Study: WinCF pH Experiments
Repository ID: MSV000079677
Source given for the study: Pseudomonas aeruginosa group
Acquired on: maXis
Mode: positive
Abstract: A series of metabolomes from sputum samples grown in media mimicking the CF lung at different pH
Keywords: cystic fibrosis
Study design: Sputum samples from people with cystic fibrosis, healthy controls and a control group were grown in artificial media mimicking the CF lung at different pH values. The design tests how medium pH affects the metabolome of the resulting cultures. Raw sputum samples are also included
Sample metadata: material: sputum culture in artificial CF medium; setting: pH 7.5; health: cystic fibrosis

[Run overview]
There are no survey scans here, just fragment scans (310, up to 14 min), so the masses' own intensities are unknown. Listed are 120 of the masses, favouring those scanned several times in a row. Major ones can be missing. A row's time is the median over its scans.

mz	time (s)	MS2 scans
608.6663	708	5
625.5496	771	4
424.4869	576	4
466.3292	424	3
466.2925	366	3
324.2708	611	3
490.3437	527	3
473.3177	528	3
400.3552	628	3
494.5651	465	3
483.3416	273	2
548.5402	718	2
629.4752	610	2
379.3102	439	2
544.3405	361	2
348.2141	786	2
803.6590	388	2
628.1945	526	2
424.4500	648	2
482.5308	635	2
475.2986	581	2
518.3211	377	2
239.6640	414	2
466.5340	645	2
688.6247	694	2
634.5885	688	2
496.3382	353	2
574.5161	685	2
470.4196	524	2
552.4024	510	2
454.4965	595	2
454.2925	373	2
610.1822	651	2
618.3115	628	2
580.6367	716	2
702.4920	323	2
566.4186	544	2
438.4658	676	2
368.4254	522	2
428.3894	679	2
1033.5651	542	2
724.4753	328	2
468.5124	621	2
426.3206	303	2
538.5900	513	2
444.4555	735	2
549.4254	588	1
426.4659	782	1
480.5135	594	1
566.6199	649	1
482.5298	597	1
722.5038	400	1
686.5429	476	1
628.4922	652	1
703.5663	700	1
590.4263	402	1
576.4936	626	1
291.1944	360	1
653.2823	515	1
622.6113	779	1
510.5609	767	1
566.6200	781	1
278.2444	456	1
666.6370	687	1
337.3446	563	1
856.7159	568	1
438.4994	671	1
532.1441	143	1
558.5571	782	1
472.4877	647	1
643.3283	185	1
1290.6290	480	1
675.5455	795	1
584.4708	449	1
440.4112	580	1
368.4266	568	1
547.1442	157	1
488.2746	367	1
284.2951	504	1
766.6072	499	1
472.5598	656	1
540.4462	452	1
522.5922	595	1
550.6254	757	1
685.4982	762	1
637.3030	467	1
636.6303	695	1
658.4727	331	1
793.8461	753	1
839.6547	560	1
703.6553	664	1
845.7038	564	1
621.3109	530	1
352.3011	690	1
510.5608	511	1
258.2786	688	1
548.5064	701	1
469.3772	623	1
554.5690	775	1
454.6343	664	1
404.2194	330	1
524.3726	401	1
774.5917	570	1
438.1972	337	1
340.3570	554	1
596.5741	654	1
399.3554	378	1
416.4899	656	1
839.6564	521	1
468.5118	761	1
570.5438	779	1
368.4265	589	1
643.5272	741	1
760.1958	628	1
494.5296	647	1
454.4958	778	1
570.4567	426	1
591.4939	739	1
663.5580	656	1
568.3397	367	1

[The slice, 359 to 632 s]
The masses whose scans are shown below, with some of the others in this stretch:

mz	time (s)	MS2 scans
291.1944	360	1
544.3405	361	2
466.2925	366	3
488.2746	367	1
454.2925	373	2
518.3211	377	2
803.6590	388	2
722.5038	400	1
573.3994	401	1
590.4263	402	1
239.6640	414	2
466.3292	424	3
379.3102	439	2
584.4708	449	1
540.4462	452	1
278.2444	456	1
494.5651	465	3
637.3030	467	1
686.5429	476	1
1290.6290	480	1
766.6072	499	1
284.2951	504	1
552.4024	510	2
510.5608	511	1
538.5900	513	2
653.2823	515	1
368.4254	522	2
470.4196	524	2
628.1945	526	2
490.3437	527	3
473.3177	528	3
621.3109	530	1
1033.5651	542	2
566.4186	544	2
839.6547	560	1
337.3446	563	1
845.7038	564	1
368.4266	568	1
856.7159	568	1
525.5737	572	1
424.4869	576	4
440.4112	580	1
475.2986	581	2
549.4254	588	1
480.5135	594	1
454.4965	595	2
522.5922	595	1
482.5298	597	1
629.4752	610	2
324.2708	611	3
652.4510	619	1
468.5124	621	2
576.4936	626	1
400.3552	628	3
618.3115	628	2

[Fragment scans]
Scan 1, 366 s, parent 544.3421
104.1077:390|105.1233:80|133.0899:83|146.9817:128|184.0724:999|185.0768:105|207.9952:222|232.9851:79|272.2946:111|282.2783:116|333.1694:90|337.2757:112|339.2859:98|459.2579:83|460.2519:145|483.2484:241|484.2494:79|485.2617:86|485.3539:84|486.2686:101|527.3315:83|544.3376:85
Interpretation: Tentatively the lipid LPC 20:4 (C28H50NO7P, [M+H]+). (p = 0.57).
Assigned peaks:
  104.1077: C5H14NO+
  184.0724: C5H15NO4P+
  232.9851: C7H6O7P+
  272.2946: C17H38NO+
  282.2783: C18H36NO+
  544.3376: C28H51NO7P+ (precursor)

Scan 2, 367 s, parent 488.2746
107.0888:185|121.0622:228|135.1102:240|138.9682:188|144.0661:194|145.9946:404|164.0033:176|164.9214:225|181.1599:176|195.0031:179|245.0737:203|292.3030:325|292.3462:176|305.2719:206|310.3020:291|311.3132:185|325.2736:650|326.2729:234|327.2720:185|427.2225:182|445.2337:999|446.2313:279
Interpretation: Tentatively the lipid LPE 17:1 (C22H44NO7P, [M+Na]+).

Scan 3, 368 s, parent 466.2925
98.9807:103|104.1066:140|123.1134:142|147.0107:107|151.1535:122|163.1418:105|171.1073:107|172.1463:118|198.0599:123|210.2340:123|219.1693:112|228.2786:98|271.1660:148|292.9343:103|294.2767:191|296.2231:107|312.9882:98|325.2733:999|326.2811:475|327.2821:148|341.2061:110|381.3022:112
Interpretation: Elutes with scan 2, and together they fit one molecule, C22H44NO7P, as [M+Na]+ there and [M+H]+ here. So this ion is probably C22H45NO7P+.
Assigned peaks:
  104.1066: C5H14NO+
  271.1660: C11H28O5P+
  296.2231: C17H30NO3+
  325.2733: C20H37O3+
  341.2061: C15H34O6P+

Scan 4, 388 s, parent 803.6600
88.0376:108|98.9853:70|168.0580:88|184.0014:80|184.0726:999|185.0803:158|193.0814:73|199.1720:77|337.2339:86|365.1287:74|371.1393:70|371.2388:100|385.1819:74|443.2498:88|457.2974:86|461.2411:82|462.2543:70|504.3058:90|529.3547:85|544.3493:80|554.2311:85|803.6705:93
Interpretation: Tentatively the lipid SM 40:0;O4 (C45H93N2O8P, [M+H-H2O]+). A better scan would help confirm this. (p = 0.69).
Assigned peaks:
  184.0014: C3H7NO6P+
  184.0726: C5H15NO4P+
  185.0803: C9H13O4+
  803.6705: C45H92N2O7P+ (precursor)

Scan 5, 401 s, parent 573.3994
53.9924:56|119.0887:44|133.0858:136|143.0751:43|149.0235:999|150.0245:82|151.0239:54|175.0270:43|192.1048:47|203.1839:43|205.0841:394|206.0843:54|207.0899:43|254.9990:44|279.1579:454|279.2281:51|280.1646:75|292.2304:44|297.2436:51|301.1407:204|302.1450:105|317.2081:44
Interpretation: Best ion formula, uncertain: C31H57O9+. Another ion of the same compound would help confirm this. (p = 0.57).
Assigned peaks:
  149.0235: C8H5O3+
  151.0239: C4H7O6+
  279.1579: C16H23O4+
  297.2436: C18H33O3+

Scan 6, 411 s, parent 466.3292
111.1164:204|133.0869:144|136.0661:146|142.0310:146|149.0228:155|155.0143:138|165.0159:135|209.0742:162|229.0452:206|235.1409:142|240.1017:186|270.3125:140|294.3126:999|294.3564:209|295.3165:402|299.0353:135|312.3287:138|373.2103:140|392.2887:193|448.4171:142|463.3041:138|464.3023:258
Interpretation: The ion is C23H49NO6P+. A better scan would help confirm this.

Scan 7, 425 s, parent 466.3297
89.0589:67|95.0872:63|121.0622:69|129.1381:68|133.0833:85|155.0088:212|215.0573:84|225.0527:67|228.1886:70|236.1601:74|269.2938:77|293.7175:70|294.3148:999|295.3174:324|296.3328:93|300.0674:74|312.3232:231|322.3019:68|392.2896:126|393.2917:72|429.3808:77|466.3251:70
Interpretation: Likely the lipid LPE O-18:1 (C23H48NO6P, [M+H]+). (p = 0.74).
Assigned peaks:
  225.0527: C7H14O6P+
  294.3148: C20H40N+
  296.3328: C20H42N+
  392.2896: C20H43NO4P+ (loss of C3H6O2)
  466.3251: C23H49NO6P+ (precursor)

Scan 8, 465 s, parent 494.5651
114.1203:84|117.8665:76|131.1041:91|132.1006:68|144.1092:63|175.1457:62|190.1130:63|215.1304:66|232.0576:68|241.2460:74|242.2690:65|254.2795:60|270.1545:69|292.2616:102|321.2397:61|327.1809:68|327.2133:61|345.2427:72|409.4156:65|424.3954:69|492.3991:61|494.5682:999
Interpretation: Best ion formula, uncertain: C34H72N+. A better scan would help confirm this.

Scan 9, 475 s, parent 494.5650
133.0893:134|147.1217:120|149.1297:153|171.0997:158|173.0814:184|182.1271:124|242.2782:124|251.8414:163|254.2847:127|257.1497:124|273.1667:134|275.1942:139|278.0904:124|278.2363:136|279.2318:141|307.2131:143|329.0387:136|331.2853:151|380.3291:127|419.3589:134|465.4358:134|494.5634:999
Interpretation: Best ion formula, uncertain: C34H72N+. A better scan would help confirm this. Much of the strong signal is not assigned to this ion.

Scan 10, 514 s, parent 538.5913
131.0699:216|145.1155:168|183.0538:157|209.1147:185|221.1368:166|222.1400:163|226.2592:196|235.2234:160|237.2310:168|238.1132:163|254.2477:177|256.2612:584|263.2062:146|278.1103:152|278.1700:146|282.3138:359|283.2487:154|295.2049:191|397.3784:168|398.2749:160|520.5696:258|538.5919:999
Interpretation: Best ion formula, uncertain: C36H76NO+. Much of the strong signal is not assigned to this ion.

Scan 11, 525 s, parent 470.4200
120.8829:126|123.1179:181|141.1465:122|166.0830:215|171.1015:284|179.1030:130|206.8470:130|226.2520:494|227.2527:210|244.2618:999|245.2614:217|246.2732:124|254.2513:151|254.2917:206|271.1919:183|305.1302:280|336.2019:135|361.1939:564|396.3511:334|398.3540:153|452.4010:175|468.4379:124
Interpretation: Best ion formula, uncertain: C28H56NO4+. Much of the strong signal is not assigned to this ion.

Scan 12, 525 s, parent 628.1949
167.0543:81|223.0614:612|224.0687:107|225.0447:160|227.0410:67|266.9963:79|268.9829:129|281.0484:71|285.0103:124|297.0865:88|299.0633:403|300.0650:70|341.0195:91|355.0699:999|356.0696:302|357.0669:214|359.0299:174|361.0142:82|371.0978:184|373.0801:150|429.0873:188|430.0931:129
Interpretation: Reads as siloxane background ion. (p = 0.95)

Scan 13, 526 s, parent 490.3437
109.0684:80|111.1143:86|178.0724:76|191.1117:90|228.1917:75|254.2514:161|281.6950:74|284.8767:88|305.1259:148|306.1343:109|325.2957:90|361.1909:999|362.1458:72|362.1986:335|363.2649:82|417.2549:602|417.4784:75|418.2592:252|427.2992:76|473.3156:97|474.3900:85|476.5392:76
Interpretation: Best ion formula, uncertain: C31H44N3O2+. (p = 0.88).
Assigned peaks:
  306.1343: C19H18N2O2+•
  361.1909: C23H25N2O2+
  362.1986: C23H26N2O2+•
  417.2549: C27H33N2O2+ (loss of C4H11N)
  473.3156: C31H41N2O2+ (loss of NH3)

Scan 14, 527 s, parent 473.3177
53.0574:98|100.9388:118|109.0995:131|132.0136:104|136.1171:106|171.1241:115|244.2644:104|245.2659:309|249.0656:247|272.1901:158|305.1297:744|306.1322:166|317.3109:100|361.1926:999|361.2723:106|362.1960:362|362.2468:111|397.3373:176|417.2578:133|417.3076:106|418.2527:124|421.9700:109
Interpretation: Best ion formula, uncertain: C31H41N2O2+. Another ion of the same compound would help confirm this.

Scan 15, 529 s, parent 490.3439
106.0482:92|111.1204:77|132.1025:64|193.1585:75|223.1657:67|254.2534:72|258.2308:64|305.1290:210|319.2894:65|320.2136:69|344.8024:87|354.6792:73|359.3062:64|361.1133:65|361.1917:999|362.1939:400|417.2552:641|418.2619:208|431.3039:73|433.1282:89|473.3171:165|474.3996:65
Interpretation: Best ion formula, uncertain: C31H44N3O2+. A better scan would help confirm this. (p = 0.86).
Assigned peaks:
  132.1025: C6H14NO2+
  193.1585: C13H21O+
  305.1290: C19H17N2O2+
  359.3062: C23H39N2O+
  361.1917: C23H25N2O2+
  417.2552: C27H33N2O2+ (loss of C4H11N)
  418.2619: C27H34N2O2+•
  431.3039: C29H39N2O+ (loss of C2H5NO)
  473.3171: C31H41N2O2+ (loss of NH3)

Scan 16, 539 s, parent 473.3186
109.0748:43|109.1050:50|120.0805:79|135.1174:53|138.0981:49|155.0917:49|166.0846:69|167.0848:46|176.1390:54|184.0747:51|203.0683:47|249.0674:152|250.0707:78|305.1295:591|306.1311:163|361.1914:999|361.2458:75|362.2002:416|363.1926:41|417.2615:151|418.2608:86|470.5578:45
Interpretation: Ion C29H46O3P+, likely [M+H]+ of C29H45O3P; structure open. (p = 0.89). Likely class: Benzene and substituted derivatives.
Possible structures for C29H45O3P [M+H]+ (probability):
  0.25 CC(C)(C)c1ccc(OP(C)(=O)Oc2ccc(C(C)(C)C)cc2C(C)(C)C)c(C(C)(C)C)c1
  0.14 bis(2,4-ditert-butylphenyl) methyl phosphite, COP(Oc1ccc(C(C)(C)C)cc1C(C)(C)C)Oc1ccc(C(C)(C)C)cc1C(C)(C)C
  0.11 Cc1cc(C(C)(C)C)c(OP(O)Oc2ccc(C(C)(C)C)cc2C(C)(C)C)c(C(C)(C)C)c1
  0.50 not listed
Assigned peaks:
  135.1174: C10H15+
  167.0848: C13H11+
  249.0674: C13H14O3P+
  305.1295: C17H22O3P+
  361.1914: C21H30O3P+
  362.2002: C21H31O3P+•

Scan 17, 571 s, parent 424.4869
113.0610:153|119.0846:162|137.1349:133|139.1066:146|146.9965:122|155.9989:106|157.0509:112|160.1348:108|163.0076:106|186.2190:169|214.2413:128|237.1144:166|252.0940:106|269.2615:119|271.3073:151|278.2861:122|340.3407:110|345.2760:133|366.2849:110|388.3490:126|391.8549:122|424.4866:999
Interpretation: Best ion formula, uncertain: C29H62N+. A better scan would help confirm this. Much of the strong signal is not assigned to this ion.

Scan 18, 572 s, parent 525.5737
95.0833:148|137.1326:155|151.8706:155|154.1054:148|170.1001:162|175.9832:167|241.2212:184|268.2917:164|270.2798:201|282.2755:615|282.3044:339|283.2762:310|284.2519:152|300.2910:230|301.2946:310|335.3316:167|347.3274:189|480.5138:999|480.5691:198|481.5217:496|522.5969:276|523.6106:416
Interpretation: Mass differences fit C2H7N to 480.5138. Low-mass fragments fit 137.1326 C10H17+.

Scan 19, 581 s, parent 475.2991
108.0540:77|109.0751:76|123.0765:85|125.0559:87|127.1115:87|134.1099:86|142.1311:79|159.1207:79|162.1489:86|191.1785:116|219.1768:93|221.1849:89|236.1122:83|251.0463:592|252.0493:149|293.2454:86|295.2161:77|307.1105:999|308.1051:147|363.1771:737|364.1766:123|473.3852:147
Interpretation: Best ion formula, uncertain: C28H44O4P+. A better scan would help confirm this. (p = 0.79).
Possible structures for C28H43O4P [M+H]+ (probability):
  0.14 CC(C)(C)CC(C)(C)c1ccc(OP(=O)(O)Oc2ccc(C(C)(C)CC(C)(C)C)cc2)cc1
  0.10 bis(4-tert-butylphenyl) 2-ethylhexyl phosphate, CCCCC(CC)COP(=O)(Oc1ccc(C(C)(C)C)cc1)Oc1ccc(C(C)(C)C)cc1
  0.04 bis(2,4-ditert-butylphenyl) hydrogen phosphate, CC(C)(C)c1ccc(OP(=O)(O)Oc2ccc(C(C)(C)C)cc2C(C)(C)C)c(C(C)(C)C)c1
  0.72 not listed
Assigned peaks:
  127.1115: C8H15O+
  191.1785: C14H23+
  251.0463: C12H12O4P+
  307.1105: C16H20O4P+

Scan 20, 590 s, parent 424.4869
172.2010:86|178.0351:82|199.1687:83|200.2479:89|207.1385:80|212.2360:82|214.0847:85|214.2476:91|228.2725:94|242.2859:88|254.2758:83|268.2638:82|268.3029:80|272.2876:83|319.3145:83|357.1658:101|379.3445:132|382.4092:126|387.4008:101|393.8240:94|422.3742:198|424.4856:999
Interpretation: Best ion formula, uncertain: C29H62N+. A better scan would help confirm this.

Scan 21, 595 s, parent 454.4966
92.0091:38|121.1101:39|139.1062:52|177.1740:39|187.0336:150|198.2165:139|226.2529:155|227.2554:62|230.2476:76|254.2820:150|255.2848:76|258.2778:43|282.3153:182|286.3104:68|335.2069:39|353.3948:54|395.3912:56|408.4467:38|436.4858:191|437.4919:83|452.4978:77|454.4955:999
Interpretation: The ion is C30H64NO+. A better scan would help confirm this.

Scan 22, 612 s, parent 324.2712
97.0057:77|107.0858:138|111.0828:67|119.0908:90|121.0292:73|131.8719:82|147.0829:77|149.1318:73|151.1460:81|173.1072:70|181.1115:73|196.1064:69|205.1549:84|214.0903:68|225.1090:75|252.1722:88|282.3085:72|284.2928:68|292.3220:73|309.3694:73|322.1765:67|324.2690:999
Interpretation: Low-mass fragments fit 149.1318 C11H17+, 107.0858 C8H11+.

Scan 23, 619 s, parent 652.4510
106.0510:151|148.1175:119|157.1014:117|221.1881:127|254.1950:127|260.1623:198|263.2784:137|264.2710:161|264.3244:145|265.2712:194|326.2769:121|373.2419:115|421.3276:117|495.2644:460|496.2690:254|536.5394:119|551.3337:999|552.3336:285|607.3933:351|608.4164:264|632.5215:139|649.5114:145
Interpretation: Mass differences fit C2H7N to 607.3933. Low-mass fragments fit 157.1014 C12H13+.

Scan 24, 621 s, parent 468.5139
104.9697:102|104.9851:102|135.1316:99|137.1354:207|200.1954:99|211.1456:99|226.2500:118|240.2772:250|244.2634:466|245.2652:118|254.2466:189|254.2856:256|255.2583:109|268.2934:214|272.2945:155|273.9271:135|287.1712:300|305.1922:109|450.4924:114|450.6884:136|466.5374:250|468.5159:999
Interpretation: Best ion formula, uncertain: C31H66NO+.

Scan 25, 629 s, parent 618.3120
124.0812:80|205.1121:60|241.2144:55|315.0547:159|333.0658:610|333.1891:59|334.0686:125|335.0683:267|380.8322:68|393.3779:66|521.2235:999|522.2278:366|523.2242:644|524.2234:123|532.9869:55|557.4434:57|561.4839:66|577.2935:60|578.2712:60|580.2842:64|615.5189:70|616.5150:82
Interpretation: Candidate ion formulas, none certain: C29H48NO13+, score 0.29.

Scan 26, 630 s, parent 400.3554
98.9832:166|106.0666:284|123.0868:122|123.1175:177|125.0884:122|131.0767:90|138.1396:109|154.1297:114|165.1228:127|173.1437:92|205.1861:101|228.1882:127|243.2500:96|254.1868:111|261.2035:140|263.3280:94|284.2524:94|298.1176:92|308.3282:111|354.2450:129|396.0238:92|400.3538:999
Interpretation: Low-mass fragments fit 165.1228 C6H17N2O3+, 123.1175 C9H15+.

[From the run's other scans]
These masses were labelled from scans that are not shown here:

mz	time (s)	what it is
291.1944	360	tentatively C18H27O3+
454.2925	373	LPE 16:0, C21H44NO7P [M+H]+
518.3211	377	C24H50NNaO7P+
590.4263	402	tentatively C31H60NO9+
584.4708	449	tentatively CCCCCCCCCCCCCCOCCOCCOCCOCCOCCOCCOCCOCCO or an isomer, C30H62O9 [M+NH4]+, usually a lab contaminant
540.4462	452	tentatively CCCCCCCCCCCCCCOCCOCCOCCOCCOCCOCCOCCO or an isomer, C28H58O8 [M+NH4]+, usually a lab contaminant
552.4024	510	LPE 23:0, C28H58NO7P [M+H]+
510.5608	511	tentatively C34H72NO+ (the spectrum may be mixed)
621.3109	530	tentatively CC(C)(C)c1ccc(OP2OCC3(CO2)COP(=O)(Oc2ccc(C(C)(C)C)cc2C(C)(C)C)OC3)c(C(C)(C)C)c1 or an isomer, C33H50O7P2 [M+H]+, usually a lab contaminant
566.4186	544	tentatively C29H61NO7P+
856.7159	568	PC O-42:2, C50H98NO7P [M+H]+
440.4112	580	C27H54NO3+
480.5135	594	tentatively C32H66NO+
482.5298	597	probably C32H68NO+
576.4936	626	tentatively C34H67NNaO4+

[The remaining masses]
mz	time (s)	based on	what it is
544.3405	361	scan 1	tentatively LPC 20:4, C28H50NO7P [M+H]+
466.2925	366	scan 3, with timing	probably [M+H]+ of the molecule that gives 488.2746 (tentatively LPE 17:1), often an added standard
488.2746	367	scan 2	tentatively LPE 17:1, C22H44NO7P [M+Na]+, often an added standard
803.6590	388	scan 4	tentatively SM 40:0;O4, C45H93N2O8P [M+H-H2O]+
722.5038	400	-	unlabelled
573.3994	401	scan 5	tentatively C31H57O9+
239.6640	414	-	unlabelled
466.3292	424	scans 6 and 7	likely LPE O-18:1, C23H48NO6P [M+H]+
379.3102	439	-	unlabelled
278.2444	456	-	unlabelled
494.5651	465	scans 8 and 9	tentatively C34H72N+
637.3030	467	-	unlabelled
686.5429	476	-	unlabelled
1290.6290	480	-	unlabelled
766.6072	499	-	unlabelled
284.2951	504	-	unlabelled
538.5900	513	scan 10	tentatively C36H76NO+ (the spectrum may be mixed)
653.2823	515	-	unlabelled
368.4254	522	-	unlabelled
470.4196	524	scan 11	tentatively C28H56NO4+ (the spectrum may be mixed)
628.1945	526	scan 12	probably a siloxane background ion
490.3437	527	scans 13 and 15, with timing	tentatively C31H44N3O2+, though it may just be [M+NH4]+ of the molecule that gives 473.3177 (C29H45O3P)
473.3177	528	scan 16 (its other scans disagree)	probably C29H45O3P [M+H]+
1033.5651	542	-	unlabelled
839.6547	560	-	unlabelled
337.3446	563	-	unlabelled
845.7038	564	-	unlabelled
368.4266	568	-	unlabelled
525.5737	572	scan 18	unlabelled
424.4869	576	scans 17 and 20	tentatively C29H62N+ (the spectrum may be mixed)
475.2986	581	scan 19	tentatively C28H44O4P+
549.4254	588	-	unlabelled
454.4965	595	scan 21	probably C30H64NO+
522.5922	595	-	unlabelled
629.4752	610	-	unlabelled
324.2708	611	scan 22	unlabelled
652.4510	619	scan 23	unlabelled
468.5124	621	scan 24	tentatively C31H66NO+
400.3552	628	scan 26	unlabelled
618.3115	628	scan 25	unlabelled

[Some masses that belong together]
- At 367 s, 2 masses probably come from one molecule, tentatively LPE 17:1 (C22H44NO7P), often an added standard: 488.2746 [M+Na]+ and 466.2925 [M+H]+.